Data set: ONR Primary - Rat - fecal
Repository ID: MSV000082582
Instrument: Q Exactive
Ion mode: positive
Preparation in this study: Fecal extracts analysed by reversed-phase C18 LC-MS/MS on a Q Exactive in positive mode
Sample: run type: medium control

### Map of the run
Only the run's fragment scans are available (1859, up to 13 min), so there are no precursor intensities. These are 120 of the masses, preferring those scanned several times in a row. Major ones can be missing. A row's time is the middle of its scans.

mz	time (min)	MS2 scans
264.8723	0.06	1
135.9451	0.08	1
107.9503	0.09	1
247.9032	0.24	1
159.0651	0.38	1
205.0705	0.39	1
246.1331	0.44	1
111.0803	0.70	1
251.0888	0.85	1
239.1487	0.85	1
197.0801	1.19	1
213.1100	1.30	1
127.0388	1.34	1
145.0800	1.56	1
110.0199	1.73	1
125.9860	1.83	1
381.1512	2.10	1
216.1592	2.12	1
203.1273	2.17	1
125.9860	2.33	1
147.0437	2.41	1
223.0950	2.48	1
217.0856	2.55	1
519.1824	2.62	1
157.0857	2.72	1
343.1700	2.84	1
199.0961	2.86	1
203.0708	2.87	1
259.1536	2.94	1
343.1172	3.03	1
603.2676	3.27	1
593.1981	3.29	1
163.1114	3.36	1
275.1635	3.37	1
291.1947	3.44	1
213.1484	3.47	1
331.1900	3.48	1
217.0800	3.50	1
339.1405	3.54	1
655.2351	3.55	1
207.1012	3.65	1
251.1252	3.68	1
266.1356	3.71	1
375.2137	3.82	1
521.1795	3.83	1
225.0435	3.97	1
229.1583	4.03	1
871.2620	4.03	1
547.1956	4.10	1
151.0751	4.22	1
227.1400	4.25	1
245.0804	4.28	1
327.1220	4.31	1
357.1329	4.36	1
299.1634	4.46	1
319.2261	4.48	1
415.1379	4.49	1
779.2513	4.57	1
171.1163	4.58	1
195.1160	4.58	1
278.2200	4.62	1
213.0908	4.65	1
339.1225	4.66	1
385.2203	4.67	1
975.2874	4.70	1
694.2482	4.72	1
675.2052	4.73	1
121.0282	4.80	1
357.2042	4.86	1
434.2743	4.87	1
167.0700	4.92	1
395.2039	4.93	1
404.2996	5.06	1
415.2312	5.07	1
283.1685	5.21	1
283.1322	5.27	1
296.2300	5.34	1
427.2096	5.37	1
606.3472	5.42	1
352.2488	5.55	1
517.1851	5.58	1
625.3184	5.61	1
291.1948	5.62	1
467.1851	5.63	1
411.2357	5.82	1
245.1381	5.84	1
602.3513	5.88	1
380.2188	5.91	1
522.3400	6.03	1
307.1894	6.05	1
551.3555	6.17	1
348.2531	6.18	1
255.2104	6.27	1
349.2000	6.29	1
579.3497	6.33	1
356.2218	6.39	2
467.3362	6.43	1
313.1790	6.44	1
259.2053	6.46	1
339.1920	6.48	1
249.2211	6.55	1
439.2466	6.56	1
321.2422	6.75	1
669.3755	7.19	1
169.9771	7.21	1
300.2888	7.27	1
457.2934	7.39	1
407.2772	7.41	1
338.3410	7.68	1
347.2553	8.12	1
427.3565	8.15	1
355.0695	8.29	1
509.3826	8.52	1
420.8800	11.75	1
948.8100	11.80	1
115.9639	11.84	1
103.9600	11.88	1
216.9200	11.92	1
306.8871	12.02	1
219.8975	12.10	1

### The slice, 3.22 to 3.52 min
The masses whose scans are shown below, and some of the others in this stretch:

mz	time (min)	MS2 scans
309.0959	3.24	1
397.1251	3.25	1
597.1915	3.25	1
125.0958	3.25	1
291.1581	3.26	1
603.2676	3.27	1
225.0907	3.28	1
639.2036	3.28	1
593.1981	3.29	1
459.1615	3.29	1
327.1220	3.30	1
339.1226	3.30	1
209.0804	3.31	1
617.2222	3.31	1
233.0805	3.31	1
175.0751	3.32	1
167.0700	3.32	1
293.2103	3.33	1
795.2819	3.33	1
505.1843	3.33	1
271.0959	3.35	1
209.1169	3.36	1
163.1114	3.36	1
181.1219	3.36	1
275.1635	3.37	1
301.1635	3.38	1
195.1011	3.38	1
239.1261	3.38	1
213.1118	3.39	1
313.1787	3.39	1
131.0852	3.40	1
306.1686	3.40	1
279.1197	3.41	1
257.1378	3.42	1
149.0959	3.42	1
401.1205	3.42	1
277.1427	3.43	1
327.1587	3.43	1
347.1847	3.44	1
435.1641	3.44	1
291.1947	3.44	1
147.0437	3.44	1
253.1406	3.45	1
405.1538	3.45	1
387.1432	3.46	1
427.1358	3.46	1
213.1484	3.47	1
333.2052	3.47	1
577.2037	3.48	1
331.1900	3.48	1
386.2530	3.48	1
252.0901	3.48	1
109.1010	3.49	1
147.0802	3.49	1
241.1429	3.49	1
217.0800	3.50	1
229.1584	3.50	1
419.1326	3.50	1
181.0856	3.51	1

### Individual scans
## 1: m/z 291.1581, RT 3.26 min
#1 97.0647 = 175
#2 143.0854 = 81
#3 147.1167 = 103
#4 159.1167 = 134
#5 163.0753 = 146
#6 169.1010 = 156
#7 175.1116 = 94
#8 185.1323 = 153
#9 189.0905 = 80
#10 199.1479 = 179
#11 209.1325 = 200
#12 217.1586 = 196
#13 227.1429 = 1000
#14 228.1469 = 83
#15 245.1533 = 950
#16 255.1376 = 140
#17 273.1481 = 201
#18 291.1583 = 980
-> Ion C17H23O4+, likely [M+H]+ of C17H22O4; structure open.

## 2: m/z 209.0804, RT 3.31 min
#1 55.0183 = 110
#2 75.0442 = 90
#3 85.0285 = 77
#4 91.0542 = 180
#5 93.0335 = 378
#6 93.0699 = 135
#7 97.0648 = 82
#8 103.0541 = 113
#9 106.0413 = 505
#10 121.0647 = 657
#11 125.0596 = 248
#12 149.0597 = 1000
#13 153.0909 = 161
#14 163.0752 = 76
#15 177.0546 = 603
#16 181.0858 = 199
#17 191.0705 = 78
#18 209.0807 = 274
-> Composition C11H13O4+; not identified further.

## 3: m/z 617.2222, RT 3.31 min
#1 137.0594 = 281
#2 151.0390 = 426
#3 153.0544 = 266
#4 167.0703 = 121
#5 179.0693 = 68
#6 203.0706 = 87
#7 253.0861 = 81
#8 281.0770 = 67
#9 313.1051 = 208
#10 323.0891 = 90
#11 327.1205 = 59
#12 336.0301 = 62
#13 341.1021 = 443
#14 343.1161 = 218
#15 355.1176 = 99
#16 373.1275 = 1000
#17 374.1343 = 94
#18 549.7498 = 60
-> Tentative composition C31H37O13+.

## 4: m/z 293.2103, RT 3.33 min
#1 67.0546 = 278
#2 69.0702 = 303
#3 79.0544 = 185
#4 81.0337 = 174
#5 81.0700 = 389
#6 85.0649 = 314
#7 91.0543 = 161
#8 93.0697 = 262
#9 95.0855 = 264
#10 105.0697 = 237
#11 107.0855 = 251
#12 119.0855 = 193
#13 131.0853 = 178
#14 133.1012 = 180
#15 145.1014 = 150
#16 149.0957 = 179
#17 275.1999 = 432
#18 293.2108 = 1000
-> Fragments: 275.1999 C18H27O2+, 81.0700 C6H9+. Ion C18H29O3+, likely [M+H]+ of C18H28O3; structure open. Class: Fatty Acyls.

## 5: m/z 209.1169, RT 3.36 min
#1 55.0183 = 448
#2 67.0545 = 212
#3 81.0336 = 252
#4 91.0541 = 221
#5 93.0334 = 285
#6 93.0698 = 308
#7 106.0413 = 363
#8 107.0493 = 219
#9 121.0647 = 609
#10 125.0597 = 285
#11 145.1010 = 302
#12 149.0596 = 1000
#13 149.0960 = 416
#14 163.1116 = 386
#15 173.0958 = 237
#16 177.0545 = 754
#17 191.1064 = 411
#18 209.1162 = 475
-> Assigned ions: 191.1064 C12H15O2+, 163.1116 C11H15O+, 149.0960 C10H13O+, 149.0596 C9H9O2+, 121.0647 C8H9O+, 55.0183 C3H3O+. Composition C12H17O3+; not identified further.

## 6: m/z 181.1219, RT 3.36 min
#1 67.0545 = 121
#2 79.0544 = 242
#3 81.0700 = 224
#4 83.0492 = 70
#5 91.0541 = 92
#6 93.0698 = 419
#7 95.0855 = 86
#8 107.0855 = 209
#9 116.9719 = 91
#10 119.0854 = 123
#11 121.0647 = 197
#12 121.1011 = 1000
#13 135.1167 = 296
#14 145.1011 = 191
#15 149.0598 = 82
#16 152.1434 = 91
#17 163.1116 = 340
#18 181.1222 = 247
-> Composition C11H17O2+; not identified further.

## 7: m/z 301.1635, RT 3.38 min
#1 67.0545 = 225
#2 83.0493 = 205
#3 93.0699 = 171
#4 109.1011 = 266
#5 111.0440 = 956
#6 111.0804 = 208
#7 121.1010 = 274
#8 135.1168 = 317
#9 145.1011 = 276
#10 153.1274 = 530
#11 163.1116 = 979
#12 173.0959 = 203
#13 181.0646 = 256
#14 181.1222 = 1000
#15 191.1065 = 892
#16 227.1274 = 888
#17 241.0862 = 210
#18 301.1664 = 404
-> Losses from the precursor: C6H12O6 to 121.1010. Peaks explained: 181.1222 C11H17O2+, 163.1116 C11H15O+, 111.0440 C6H7O2+. Tentative composition C15H25O6+.

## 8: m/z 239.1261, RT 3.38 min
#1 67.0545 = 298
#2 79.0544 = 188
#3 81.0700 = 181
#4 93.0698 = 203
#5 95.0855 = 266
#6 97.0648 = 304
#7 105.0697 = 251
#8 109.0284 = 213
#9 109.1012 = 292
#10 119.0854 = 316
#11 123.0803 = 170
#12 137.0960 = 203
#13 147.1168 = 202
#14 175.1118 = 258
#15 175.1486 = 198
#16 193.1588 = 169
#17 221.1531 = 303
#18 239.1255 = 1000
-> Losses from the precursor: C6H10O4 to 93.0698. Low-mass fragments fit 119.0854 C9H11+, 109.1012 C8H13+, 97.0648 C6H9O+, 95.0855 C7H11+, 67.0545 C5H7+.

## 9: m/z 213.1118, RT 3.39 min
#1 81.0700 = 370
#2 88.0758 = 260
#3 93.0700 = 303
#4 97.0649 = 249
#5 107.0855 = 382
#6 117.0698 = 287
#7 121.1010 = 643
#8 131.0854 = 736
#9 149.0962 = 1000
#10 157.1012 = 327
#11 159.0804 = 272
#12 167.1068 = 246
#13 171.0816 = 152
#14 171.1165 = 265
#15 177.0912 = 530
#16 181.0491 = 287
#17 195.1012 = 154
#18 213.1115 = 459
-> Fragments: 177.0912 C11H13O2+, 149.0962 C10H13O+, 131.0854 C10H11+, 121.1010 C9H13+. Ion C11H17O4+, likely [M+H]+ of C11H16O4; structure open.

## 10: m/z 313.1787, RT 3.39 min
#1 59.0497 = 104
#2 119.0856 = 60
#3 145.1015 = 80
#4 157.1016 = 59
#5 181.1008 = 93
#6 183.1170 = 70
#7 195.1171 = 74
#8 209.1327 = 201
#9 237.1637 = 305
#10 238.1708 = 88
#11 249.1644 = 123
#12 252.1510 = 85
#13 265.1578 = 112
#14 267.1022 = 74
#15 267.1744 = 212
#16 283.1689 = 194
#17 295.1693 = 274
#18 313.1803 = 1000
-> Composition C20H25O3+; not identified further.

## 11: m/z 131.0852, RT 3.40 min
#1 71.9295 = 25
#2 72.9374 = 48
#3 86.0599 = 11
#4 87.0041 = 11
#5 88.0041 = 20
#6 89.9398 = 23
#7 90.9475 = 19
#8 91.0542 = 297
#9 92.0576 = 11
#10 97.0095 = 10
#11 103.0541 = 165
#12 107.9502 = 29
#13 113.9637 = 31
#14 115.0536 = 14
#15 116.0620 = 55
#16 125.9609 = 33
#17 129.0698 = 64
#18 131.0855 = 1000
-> Composition C10H11+; not identified further.

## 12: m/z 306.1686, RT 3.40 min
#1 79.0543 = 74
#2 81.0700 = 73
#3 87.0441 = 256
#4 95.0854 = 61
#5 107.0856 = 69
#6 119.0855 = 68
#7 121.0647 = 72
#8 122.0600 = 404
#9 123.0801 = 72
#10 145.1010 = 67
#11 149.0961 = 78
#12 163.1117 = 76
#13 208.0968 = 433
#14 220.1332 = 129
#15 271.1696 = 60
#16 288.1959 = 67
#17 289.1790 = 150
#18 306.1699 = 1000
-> Low-mass fragments fit 163.1117 C11H15O+, 149.0961 C10H13O+, 122.0600 C7H8NO+, 87.0441 C4H7O2+, 79.0543 C6H7+. Ranked ion formulas (unconfirmed): C17H24NO4+, score 0.28.

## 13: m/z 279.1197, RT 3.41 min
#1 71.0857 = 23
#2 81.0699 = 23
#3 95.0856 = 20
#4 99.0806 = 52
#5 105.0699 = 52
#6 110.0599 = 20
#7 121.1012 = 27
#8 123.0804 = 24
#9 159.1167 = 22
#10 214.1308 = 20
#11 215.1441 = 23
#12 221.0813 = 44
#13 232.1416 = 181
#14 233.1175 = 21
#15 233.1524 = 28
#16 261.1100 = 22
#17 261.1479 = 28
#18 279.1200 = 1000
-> Losses from the precursor: H2O to 261.1100. Tentative composition C13H20NaO5+. This ion alone may not settle the call.

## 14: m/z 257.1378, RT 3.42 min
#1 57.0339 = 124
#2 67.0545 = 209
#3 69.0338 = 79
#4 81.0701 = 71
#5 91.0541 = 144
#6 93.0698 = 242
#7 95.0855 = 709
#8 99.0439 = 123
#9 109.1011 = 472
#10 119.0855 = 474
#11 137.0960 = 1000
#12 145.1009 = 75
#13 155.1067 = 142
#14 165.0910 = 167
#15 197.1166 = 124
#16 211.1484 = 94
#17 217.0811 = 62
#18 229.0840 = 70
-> Composition C13H21O5+; not identified further.

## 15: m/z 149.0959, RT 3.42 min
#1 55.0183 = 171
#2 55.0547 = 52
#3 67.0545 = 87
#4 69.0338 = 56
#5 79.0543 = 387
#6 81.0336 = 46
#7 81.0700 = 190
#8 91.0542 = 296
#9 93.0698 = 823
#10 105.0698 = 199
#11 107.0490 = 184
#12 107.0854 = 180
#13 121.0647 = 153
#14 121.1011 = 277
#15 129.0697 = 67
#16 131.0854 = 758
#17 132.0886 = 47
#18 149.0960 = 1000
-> Composition C10H13O+; not identified further.

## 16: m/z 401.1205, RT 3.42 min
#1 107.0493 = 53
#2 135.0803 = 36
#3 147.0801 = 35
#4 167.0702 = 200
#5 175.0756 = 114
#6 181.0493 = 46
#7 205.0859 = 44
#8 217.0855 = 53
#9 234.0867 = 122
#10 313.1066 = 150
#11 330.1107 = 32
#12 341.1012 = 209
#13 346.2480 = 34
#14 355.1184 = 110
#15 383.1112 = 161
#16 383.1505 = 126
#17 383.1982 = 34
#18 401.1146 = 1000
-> Losses from the precursor: H2O to 383.1112. Low-mass fragments fit 135.0803 C9H11O+, 107.0493 C7H7O+. Ranked ion formulas (unconfirmed): C19H22NaO8+, score 0.30.

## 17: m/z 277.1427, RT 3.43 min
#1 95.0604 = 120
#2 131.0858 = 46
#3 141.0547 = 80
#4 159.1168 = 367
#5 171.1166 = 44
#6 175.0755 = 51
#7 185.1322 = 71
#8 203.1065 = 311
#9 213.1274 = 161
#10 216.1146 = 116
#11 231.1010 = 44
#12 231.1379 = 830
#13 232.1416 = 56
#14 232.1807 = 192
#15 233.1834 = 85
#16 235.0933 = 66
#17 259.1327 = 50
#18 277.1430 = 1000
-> Assigned ions: 231.1379 C15H19O2+, 203.1065 C13H15O2+, 159.1168 C12H15+. Composition C16H21O4+; not identified further.

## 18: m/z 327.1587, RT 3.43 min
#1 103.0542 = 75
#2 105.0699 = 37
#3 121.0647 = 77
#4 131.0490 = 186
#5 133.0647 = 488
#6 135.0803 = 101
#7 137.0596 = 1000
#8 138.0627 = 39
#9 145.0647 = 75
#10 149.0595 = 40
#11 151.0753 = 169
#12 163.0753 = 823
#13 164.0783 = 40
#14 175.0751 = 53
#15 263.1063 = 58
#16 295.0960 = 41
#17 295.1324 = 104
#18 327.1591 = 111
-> Assigned ions: 163.0753 C10H11O2+, 137.0596 C8H9O2+. Composition C20H23O4+; not identified further.

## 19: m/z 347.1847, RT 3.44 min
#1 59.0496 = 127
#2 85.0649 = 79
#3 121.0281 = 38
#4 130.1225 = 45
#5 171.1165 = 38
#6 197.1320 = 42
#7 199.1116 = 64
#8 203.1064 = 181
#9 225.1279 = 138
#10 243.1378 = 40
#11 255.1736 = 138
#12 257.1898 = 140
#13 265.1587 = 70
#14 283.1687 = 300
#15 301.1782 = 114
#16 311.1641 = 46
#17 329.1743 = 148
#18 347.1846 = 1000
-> Composition C20H27O5+; not identified further.

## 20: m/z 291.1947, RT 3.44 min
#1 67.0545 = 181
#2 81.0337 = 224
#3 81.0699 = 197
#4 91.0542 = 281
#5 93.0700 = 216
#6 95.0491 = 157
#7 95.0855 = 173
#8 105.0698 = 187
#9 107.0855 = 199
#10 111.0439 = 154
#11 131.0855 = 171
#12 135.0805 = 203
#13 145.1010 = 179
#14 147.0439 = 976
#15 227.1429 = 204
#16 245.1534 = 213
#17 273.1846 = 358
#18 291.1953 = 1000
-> Composition C18H27O3+; not identified further.

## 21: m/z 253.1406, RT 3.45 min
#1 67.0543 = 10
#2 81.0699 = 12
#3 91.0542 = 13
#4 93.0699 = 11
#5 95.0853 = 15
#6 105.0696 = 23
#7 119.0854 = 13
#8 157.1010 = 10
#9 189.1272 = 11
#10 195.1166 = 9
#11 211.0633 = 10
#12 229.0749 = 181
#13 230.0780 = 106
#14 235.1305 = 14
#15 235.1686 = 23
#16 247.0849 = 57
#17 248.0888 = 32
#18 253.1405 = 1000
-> Tentative composition C12H22NaO4+. This spectrum alone may not be enough to confirm it.

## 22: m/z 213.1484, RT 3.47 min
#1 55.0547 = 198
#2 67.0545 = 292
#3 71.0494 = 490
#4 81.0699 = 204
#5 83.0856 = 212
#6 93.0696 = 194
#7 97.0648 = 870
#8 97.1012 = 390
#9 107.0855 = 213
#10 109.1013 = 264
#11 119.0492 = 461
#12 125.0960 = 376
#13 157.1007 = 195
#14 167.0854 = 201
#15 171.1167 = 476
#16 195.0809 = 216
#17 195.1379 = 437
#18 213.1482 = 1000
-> Composition C12H21O3+; not identified further.

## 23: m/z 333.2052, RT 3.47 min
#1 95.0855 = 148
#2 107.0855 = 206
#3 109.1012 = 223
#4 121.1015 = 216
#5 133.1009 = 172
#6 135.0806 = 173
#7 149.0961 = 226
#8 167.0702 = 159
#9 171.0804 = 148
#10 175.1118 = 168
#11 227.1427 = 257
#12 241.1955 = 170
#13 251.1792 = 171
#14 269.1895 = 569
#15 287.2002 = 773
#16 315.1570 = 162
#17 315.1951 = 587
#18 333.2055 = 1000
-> Ion C20H29O4+, likely [M+H]+ of C20H28O4; structure open.

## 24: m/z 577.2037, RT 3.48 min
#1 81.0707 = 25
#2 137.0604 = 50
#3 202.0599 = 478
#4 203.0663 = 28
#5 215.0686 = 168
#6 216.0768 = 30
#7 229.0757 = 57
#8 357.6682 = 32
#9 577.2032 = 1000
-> Ion C30H34NaO10+, likely [M+Na]+ of C30H34O10; structure open.
Ranked candidates for C30H34O10 [M+Na]+: COC1=CC2(C=CC1=O)C(CO)C(c1ccc(O)c(OC)c1)OC2C(CO)Oc1ccc(C=CCO)cc1OC (12%); other (88%)

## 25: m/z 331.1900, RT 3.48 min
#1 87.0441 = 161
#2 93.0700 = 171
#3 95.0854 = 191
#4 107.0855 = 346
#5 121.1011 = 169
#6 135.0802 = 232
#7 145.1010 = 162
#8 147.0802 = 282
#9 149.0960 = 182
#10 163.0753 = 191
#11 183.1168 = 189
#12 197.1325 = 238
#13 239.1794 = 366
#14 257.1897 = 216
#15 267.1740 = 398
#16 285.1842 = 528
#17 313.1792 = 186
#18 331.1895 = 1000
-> Peaks explained: 285.1842 C19H25O2+, 267.1740 C19H23O+, 239.1794 C18H23+, 197.1325 C15H17+, 147.0802 C10H11O+, 107.0855 C8H11+. Composition C20H27O4+; not identified further.

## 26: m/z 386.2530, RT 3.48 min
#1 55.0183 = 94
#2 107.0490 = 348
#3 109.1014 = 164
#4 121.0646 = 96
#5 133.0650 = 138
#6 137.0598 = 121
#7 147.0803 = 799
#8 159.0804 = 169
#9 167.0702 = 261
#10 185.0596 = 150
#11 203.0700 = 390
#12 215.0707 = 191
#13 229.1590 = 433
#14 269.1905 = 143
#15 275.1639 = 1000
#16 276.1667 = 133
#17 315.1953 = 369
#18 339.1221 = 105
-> Ion C20H36NO6+, likely [M+NH4]+ of C20H32O6; structure open.

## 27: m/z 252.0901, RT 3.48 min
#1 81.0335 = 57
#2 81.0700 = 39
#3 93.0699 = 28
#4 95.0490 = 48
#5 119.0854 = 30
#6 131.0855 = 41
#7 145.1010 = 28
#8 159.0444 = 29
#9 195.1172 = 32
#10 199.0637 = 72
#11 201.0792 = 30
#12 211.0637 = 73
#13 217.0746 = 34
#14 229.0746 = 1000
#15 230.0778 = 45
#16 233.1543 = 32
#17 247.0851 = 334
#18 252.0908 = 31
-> Reads as metal adduct ion.

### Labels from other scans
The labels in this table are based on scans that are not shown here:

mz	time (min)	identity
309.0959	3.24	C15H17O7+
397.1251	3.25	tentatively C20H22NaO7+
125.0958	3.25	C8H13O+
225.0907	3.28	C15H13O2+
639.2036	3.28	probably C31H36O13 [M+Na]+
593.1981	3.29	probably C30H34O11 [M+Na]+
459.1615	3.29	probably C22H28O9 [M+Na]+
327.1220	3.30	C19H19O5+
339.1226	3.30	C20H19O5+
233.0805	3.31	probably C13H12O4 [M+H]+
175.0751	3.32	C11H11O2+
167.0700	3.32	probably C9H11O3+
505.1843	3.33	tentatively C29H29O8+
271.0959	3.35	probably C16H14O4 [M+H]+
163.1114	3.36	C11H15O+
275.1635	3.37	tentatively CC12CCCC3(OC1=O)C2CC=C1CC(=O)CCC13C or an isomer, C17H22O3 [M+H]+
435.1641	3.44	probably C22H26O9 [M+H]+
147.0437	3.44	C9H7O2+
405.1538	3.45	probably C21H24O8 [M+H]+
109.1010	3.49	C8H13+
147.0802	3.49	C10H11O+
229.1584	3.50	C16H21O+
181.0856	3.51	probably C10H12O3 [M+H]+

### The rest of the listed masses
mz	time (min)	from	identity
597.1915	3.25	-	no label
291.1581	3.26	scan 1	probably C17H22O4 [M+H]+
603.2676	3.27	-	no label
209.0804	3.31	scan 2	C11H13O4+
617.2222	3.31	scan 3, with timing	probably [M+H]+ of the molecule that gives 639.2036 (C31H36O13)
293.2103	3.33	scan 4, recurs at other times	probably C18H28O3 [M+H]+ (perhaps background, or a peak's tail)
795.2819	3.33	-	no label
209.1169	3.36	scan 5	C12H17O3+
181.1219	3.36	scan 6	C11H17O2+
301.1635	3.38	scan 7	tentatively C15H25O6+
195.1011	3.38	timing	probably [M+H-H2O]+ of the molecule that gives 213.1118 (C11H16O4)
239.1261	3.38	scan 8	no label
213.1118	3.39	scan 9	probably C11H16O4 [M+H]+
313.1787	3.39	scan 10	C20H25O3+
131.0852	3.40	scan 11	C10H11+
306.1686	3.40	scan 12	no label
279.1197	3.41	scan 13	tentatively C13H20NaO5+
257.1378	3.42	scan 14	C13H21O5+
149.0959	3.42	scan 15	C10H13O+
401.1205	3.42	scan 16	no label
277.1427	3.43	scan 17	C16H21O4+
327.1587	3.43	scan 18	C20H23O4+
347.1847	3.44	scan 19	C20H27O5+
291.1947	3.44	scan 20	C18H27O3+
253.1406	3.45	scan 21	tentatively C12H22NaO4+
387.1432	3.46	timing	probably [M+H-H2O]+ of the molecule that gives 405.1538 (C21H24O8)
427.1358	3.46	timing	probably [M+Na]+ of the molecule that gives 405.1538 (C21H24O8)
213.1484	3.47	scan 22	C12H21O3+
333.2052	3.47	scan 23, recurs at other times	probably C20H28O4 [M+H]+ (perhaps background, or a peak's tail)
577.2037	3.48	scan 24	probably C30H34O10 [M+Na]+
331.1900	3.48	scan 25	C20H27O4+
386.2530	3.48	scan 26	probably C20H32O6 [M+NH4]+
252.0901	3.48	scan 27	probably a metal adduct ion
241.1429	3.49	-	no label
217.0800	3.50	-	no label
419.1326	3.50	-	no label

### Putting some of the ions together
- At 3.28 min, 2 masses probably come from one molecule, C31H36O13: 639.2036 [M+Na]+ and 617.2222 [M+H]+.
- At 3.39 min, 2 masses probably come from one molecule, C11H16O4: 213.1118 [M+H]+ and 195.1011 [M+H-H2O]+.
- At 3.45 min, 3 masses probably come from one molecule, C21H24O8: 405.1538 [M+H]+, 427.1358 [M+Na]+ and 387.1432 [M+H-H2O]+.